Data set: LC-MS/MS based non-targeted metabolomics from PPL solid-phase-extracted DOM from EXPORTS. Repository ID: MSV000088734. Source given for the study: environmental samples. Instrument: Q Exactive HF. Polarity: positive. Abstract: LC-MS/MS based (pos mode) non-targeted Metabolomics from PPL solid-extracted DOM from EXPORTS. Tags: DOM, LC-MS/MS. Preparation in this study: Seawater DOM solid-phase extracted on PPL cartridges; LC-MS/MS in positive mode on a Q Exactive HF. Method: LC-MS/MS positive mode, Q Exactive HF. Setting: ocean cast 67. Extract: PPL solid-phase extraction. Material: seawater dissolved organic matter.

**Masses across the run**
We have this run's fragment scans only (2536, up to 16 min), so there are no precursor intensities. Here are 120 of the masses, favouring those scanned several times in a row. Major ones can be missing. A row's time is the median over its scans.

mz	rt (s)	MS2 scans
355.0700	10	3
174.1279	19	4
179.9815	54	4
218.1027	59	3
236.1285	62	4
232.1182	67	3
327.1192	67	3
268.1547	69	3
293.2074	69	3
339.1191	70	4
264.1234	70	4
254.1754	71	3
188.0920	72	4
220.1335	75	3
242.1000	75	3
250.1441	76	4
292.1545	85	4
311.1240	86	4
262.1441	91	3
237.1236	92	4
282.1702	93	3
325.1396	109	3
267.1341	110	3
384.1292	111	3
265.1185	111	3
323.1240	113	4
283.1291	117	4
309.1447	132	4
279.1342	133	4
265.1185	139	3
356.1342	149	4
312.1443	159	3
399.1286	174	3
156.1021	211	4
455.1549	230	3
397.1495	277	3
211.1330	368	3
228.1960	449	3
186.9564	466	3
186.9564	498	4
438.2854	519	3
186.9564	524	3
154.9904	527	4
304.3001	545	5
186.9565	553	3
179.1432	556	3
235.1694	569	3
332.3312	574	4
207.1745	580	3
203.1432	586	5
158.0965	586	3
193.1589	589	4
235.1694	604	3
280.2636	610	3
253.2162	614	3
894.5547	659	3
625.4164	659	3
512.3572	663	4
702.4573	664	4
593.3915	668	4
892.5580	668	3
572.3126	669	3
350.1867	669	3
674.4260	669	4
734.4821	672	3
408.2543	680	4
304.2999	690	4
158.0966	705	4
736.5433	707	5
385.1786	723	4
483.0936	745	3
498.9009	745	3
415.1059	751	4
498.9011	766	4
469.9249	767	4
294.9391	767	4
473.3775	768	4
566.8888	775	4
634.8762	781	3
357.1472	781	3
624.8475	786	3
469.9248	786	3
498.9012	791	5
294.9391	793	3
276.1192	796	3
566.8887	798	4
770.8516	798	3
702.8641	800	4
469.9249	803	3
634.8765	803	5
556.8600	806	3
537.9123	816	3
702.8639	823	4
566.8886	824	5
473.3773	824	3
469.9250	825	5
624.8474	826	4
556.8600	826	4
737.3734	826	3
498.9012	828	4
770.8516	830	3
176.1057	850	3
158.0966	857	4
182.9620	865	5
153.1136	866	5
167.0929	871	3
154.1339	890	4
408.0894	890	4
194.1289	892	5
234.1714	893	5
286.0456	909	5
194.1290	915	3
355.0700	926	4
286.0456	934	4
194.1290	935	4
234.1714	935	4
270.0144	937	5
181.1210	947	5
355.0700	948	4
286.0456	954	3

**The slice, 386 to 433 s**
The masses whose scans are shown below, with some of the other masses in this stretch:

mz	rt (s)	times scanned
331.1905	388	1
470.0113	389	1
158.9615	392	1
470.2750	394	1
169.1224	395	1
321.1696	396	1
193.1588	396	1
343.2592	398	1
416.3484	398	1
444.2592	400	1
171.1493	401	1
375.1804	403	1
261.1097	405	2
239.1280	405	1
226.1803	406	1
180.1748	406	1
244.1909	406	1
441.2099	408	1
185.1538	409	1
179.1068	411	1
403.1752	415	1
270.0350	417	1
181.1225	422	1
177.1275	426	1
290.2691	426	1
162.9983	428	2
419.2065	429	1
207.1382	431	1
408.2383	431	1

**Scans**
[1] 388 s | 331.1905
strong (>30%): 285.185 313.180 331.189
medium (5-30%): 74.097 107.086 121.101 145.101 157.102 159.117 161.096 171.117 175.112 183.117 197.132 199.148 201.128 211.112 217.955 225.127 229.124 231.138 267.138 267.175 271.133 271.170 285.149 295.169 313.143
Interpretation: Composition C20H27O4+; not identified further. Estimated probability 1.00.
Peak formulas, by exact mass: 331.189 = C20H27O4+ precursor; 295.169 = C20H23O2+ (2 H2O lost); 285.185 = C19H25O2+ (CH2O2 lost); 285.149 = C18H21O3+ (C2H6O lost); 271.170 = C18H23O2+ (C2H4O2 lost); 267.175 = C19H23O+ (CH2O2 + H2O lost); 267.138 = C18H19O2+; 231.138 = C15H19O2+; 211.112 = C15H15O+; 201.128 = C14H17O+; 199.148 = C15H19+; 197.132 = C15H17+; 183.117 = C14H15+; 175.112 = C12H15O+; 171.117 = C13H15+; 161.096 = C11H13O+; 159.117 = C12H15+; 157.102 = C12H13+; 145.101 = C11H13+; 121.101 = C9H13+; 107.086 = C8H11+

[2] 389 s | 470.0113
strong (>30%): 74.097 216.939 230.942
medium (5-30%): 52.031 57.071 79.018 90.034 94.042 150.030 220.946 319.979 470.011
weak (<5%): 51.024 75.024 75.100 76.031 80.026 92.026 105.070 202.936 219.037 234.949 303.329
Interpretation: By mass alone: 150.030 C6H4N3O2+, 90.034 C6H4N+, 79.018 C5H3O+, 74.097 C4H12N+.

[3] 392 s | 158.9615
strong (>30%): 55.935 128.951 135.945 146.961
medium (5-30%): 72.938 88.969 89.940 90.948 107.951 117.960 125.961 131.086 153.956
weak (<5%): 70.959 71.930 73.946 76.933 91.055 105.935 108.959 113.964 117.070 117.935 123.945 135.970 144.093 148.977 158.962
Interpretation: Likely salt cluster ion. Estimated probability 0.80.

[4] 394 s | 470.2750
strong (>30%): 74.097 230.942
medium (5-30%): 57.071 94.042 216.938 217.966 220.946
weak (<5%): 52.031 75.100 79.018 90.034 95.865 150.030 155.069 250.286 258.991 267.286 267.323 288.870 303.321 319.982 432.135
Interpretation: By mass alone: 74.097 C4H12N+, 57.071 C4H9+.

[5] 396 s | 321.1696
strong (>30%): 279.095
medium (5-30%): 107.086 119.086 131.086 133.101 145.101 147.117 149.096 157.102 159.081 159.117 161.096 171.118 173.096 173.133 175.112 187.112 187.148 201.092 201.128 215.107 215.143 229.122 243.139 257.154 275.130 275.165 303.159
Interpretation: Ion C18H25O5+, likely [M+H]+ of C18H24O5; structure open. Estimated probability 0.91.
Peak formulas, by exact mass: 275.165 = C17H23O3+ (CH2O2 lost); 257.154 = C17H21O2+ (CH2O2 + H2O lost); 243.139 = C16H19O2+ (C2H6O3 lost); 229.122 = C15H17O2+ (C3H8O3 lost); 215.143 = C15H19O+; 215.107 = C14H15O2+; 201.128 = C14H17O+; 201.092 = C13H13O2+; 187.112 = C13H15O+; 175.112 = C12H15O+; 173.133 = C13H17+; 173.096 = C12H13O+; 171.118 = C13H15+; 161.096 = C11H13O+; 159.117 = C12H15+; 159.081 = C11H11O+; 157.102 = C12H13+; 149.096 = C10H13O+; 147.117 = C11H15+; 145.101 = C11H13+; 133.101 = C10H13+; 131.086 = C10H11+; 119.086 = C9H11+; 107.086 = C8H11+

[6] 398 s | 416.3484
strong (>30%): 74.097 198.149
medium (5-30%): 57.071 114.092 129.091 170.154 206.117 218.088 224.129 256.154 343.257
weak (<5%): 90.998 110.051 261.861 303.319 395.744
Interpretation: By mass alone: 114.092 C6H12NO+, 74.097 C4H12N+, 57.071 C4H9+.

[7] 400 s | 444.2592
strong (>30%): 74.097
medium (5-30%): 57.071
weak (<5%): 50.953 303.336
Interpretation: Ion formula probably C22H38NO8+. Estimated probability 0.82.
Peak formulas, by exact mass: 74.097 = C4H12N+; 57.071 = C4H9+

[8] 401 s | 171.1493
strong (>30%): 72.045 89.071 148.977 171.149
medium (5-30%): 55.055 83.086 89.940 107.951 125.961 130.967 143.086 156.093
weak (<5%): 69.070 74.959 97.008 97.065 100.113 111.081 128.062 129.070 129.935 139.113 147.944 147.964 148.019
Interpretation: [M+H]+ of C9H18N2O; best candidate, uncertain: 3-Cyclohexyl-1,1-dimethylurea, CN(C)C(=O)NC1CCCCC1. Estimated probability 0.55.
Peak formulas, by exact mass: 171.149 = C9H19N2O+ precursor; 89.071 = C3H9N2O+ (C6H10 lost); 83.086 = C6H11+ (C3H8N2O lost); 72.045 = C3H6NO+ (C6H13N lost); 55.055 = C4H7+
Structure candidates for C9H18N2O [M+H]+, most likely first: 0.55 3-Cyclohexyl-1,1-dimethylurea, CN(C)C(=O)NC1CCCCC1; 0.45 not listed

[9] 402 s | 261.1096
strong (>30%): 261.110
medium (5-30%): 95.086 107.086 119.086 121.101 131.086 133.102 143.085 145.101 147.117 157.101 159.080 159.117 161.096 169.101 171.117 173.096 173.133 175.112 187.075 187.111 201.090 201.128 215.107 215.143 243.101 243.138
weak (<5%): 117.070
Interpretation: Ion C13H18NaO4+, likely [M+Na]+ of C13H18O4; structure open. Estimated probability 0.86.
Peak formulas, by exact mass: 261.110 = C13H18NaO4+ precursor; 175.112 = C12H15O+ (CH3NaO3 lost); 173.096 = C12H13O+; 169.101 = C13H13+; 161.096 = C11H13O+; 159.117 = C12H15+; 159.080 = C11H11O+; 147.117 = C11H15+; 145.101 = C11H13+; 143.085 = C11H11+; 133.102 = C10H13+; 131.086 = C10H11+; 121.101 = C9H13+; 119.086 = C9H11+; 117.070 = C9H9+; 107.086 = C8H11+; 95.086 = C7H11+

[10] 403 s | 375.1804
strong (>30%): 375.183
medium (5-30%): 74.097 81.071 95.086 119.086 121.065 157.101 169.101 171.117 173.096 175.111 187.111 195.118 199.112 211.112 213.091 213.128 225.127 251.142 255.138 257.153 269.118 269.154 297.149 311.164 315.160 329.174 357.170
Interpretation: Ion C21H27O6+, likely [M+H]+ of C21H26O6; structure open. Estimated probability 0.84.
Peak formulas, by exact mass: 375.183 = C21H27O6+ precursor; 357.170 = C21H25O5+ (H2O lost); 315.160 = C19H23O4+ (C2H4O2 lost); 297.149 = C19H21O3+ (C2H6O3 lost); 269.154 = C18H21O2+; 269.118 = C17H17O3+; 255.138 = C17H19O2+; 213.128 = C15H17O+; 213.091 = C14H13O2+; 211.112 = C15H15O+; 199.112 = C14H15O+; 195.118 = C15H15+; 173.096 = C12H13O+; 171.117 = C13H15+; 169.101 = C13H13+; 157.101 = C12H13+; 121.065 = C8H9O+; 119.086 = C9H11+; 95.086 = C7H11+; 81.071 = C6H9+

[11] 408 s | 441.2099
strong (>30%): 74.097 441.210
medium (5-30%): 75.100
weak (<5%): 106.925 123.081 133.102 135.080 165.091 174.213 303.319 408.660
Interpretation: Composition C20H34NaO9+; not identified further. Another ion of the same compound would help confirm this.

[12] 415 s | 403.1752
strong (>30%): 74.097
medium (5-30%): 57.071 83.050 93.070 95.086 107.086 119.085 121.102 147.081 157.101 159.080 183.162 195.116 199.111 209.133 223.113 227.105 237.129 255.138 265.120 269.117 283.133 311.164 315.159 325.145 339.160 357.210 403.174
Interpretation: Ion formula probably C22H27O7+. Some main peaks are unassigned, so the spectrum may be mixed.

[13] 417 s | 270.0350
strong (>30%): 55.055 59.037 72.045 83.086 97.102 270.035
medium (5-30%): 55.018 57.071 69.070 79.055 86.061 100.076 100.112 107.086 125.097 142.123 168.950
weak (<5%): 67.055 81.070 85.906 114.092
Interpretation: By mass alone: 72.045 C3H6NO+, 69.070 C5H9+, 67.055 C5H7+, 55.018 C3H3O+.

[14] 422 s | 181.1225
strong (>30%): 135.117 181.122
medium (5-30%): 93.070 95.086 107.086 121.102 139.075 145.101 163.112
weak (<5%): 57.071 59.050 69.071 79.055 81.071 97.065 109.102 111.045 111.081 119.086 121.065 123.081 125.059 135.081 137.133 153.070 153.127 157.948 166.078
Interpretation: Likely Dihydroactinidiolide, CC1(C)CCCC2(C)OC(=O)C=C12 (C11H16O2, [M+H]+). Estimated probability 0.83. Class: Benzofurans.
Peak formulas, by exact mass: 181.122 = C11H17O2+ precursor; 163.112 = C11H15O+ (H2O lost); 153.127 = C10H17O+ (CO lost); 145.101 = C11H13+ (2 H2O lost); 139.075 = C8H11O2+ (C3H6 lost); 137.133 = C10H17+ (CO2 lost); 135.117 = C10H15+ (CH2O2 lost); 135.081 = C9H11O+ (C2H6O lost); 125.059 = C7H9O2+ (C4H8 lost); 123.081 = C8H11O+ (C3H6O lost); 121.102 = C9H13+ (C2H4O2 lost); 121.065 = C8H9O+ (C3H8O lost); 119.086 = C9H11+ (C2H6O2 lost); 109.102 = C8H13+ (C3H4O2 lost); 107.086 = C8H11+ (C3H6O2 lost); 97.065 = C6H9O+ (C5H8O lost); 95.086 = C7H11+ (C4H6O2 lost); 93.070 = C7H9+ (C4H8O2 lost); 81.071 = C6H9+; 79.055 = C6H7+; 69.071 = C5H9+; 59.050 = C3H7O+
Structure candidates for C11H16O2 [M+H]+, most likely first: 0.83 Dihydroactinidiolide, CC1(C)CCCC2(C)OC(=O)C=C12; 0.17 not listed

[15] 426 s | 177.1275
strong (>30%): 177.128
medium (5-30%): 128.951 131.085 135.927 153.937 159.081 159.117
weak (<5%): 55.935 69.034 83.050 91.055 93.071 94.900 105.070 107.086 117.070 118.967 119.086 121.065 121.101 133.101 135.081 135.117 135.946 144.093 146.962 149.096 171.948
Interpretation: Ion C12H17O+, likely [M+H]+ of C12H16O; structure open. Estimated probability 0.84.
Peak formulas, by exact mass: 177.128 = C12H17O+ precursor; 159.117 = C12H15+ (H2O lost); 149.096 = C10H13O+ (C2H4 lost); 144.093 = C11H12+•; 135.117 = C10H15+ (C2H2O lost); 135.081 = C9H11O+ (C3H6 lost); 133.101 = C10H13+ (C2H4O lost); 131.085 = C10H11+ (C2H6O lost); 121.101 = C9H13+ (C3H4O lost); 121.065 = C8H9O+ (C4H8 lost); 119.086 = C9H11+ (C3H6O lost); 117.070 = C9H9+ (C3H8O lost); 107.086 = C8H11+ (C4H6O lost); 105.070 = C8H9+ (C4H8O lost); 93.071 = C7H9+ (C5H8O lost); 91.055 = C7H7+ (C5H10O lost); 83.050 = C5H7O+ (C7H10 lost); 69.034 = C4H5O+

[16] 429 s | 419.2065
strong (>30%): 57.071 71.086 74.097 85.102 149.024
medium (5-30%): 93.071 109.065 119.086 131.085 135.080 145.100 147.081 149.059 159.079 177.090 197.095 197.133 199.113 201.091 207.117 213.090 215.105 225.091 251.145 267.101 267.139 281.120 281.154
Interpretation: Composition C23H31O7+; not identified further. Estimated probability 0.91.
Peak formulas, by exact mass: 267.139 = C18H19O2+; 225.091 = C15H13O2+; 207.117 = C16H15+; 201.091 = C13H13O2+; 199.113 = C14H15O+; 197.133 = C15H17+; 149.024 = C8H5O3+; 147.081 = C10H11O+; 135.080 = C9H11O+; 131.085 = C10H11+; 119.086 = C9H11+; 109.065 = C7H9O+; 93.071 = C7H9+; 85.102 = C6H13+; 71.086 = C5H11+; 57.071 = C4H9+

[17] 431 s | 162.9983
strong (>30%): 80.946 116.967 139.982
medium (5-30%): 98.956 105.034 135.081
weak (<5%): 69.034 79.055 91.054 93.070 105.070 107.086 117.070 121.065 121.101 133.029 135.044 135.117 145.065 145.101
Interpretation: Likely inorganic or metal-containing ion. This scan alone may not settle the call. Estimated probability 0.78.

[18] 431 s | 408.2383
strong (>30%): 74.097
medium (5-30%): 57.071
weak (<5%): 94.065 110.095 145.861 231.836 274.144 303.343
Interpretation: Ion formula probably C22H34NO6+. Estimated probability 0.58.
Peak formulas, by exact mass: 74.097 = C4H12N+; 57.071 = C4H9+

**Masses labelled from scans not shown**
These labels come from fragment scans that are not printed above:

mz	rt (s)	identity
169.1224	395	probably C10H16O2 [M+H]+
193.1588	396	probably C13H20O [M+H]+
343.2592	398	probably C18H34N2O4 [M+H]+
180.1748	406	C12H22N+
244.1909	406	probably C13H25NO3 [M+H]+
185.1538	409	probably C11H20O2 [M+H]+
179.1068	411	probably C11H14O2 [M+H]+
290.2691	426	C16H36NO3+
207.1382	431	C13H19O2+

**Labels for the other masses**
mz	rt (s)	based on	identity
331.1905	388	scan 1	C20H27O4+
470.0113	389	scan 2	not assigned
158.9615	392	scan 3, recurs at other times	probably a salt cluster ion (perhaps background, or a peak's tail)
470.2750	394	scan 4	not assigned
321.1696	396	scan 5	probably C18H24O5 [M+H]+
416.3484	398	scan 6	not assigned
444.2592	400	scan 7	tentatively C22H38NO8+
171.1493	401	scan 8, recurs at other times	tentatively 3-Cyclohexyl-1,1-dimethylurea, C9H18N2O [M+H]+ (perhaps background, or a peak's tail)
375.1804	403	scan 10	probably C21H26O6 [M+H]+
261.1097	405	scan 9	probably C13H18O4 [M+Na]+
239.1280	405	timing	probably [M+H]+ of the molecule that gives 261.1097 (C13H18O4)
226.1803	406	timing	probably [M+H-H2O]+ of the molecule that gives 244.1909 (C13H25NO3)
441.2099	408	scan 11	probably C20H34NaO9+
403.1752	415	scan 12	tentatively C22H27O7+ (the spectrum may be mixed)
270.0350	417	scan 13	not assigned
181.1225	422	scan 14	likely Dihydroactinidiolide, C11H16O2 [M+H]+
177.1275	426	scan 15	probably C12H16O [M+H]+
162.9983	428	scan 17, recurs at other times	probably an inorganic or metal-containing ion (perhaps background, or a peak's tail)
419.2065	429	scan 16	C23H31O7+
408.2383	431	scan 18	tentatively C22H34NO6+

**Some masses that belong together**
- At 405 s, 2 masses probably come from one molecule, C13H18O4: 261.1097 [M+Na]+ and 239.1280 [M+H]+.
- At 406 s, 2 masses probably come from one molecule, C13H25NO3: 244.1909 [M+H]+ and 226.1803 [M+H-H2O]+.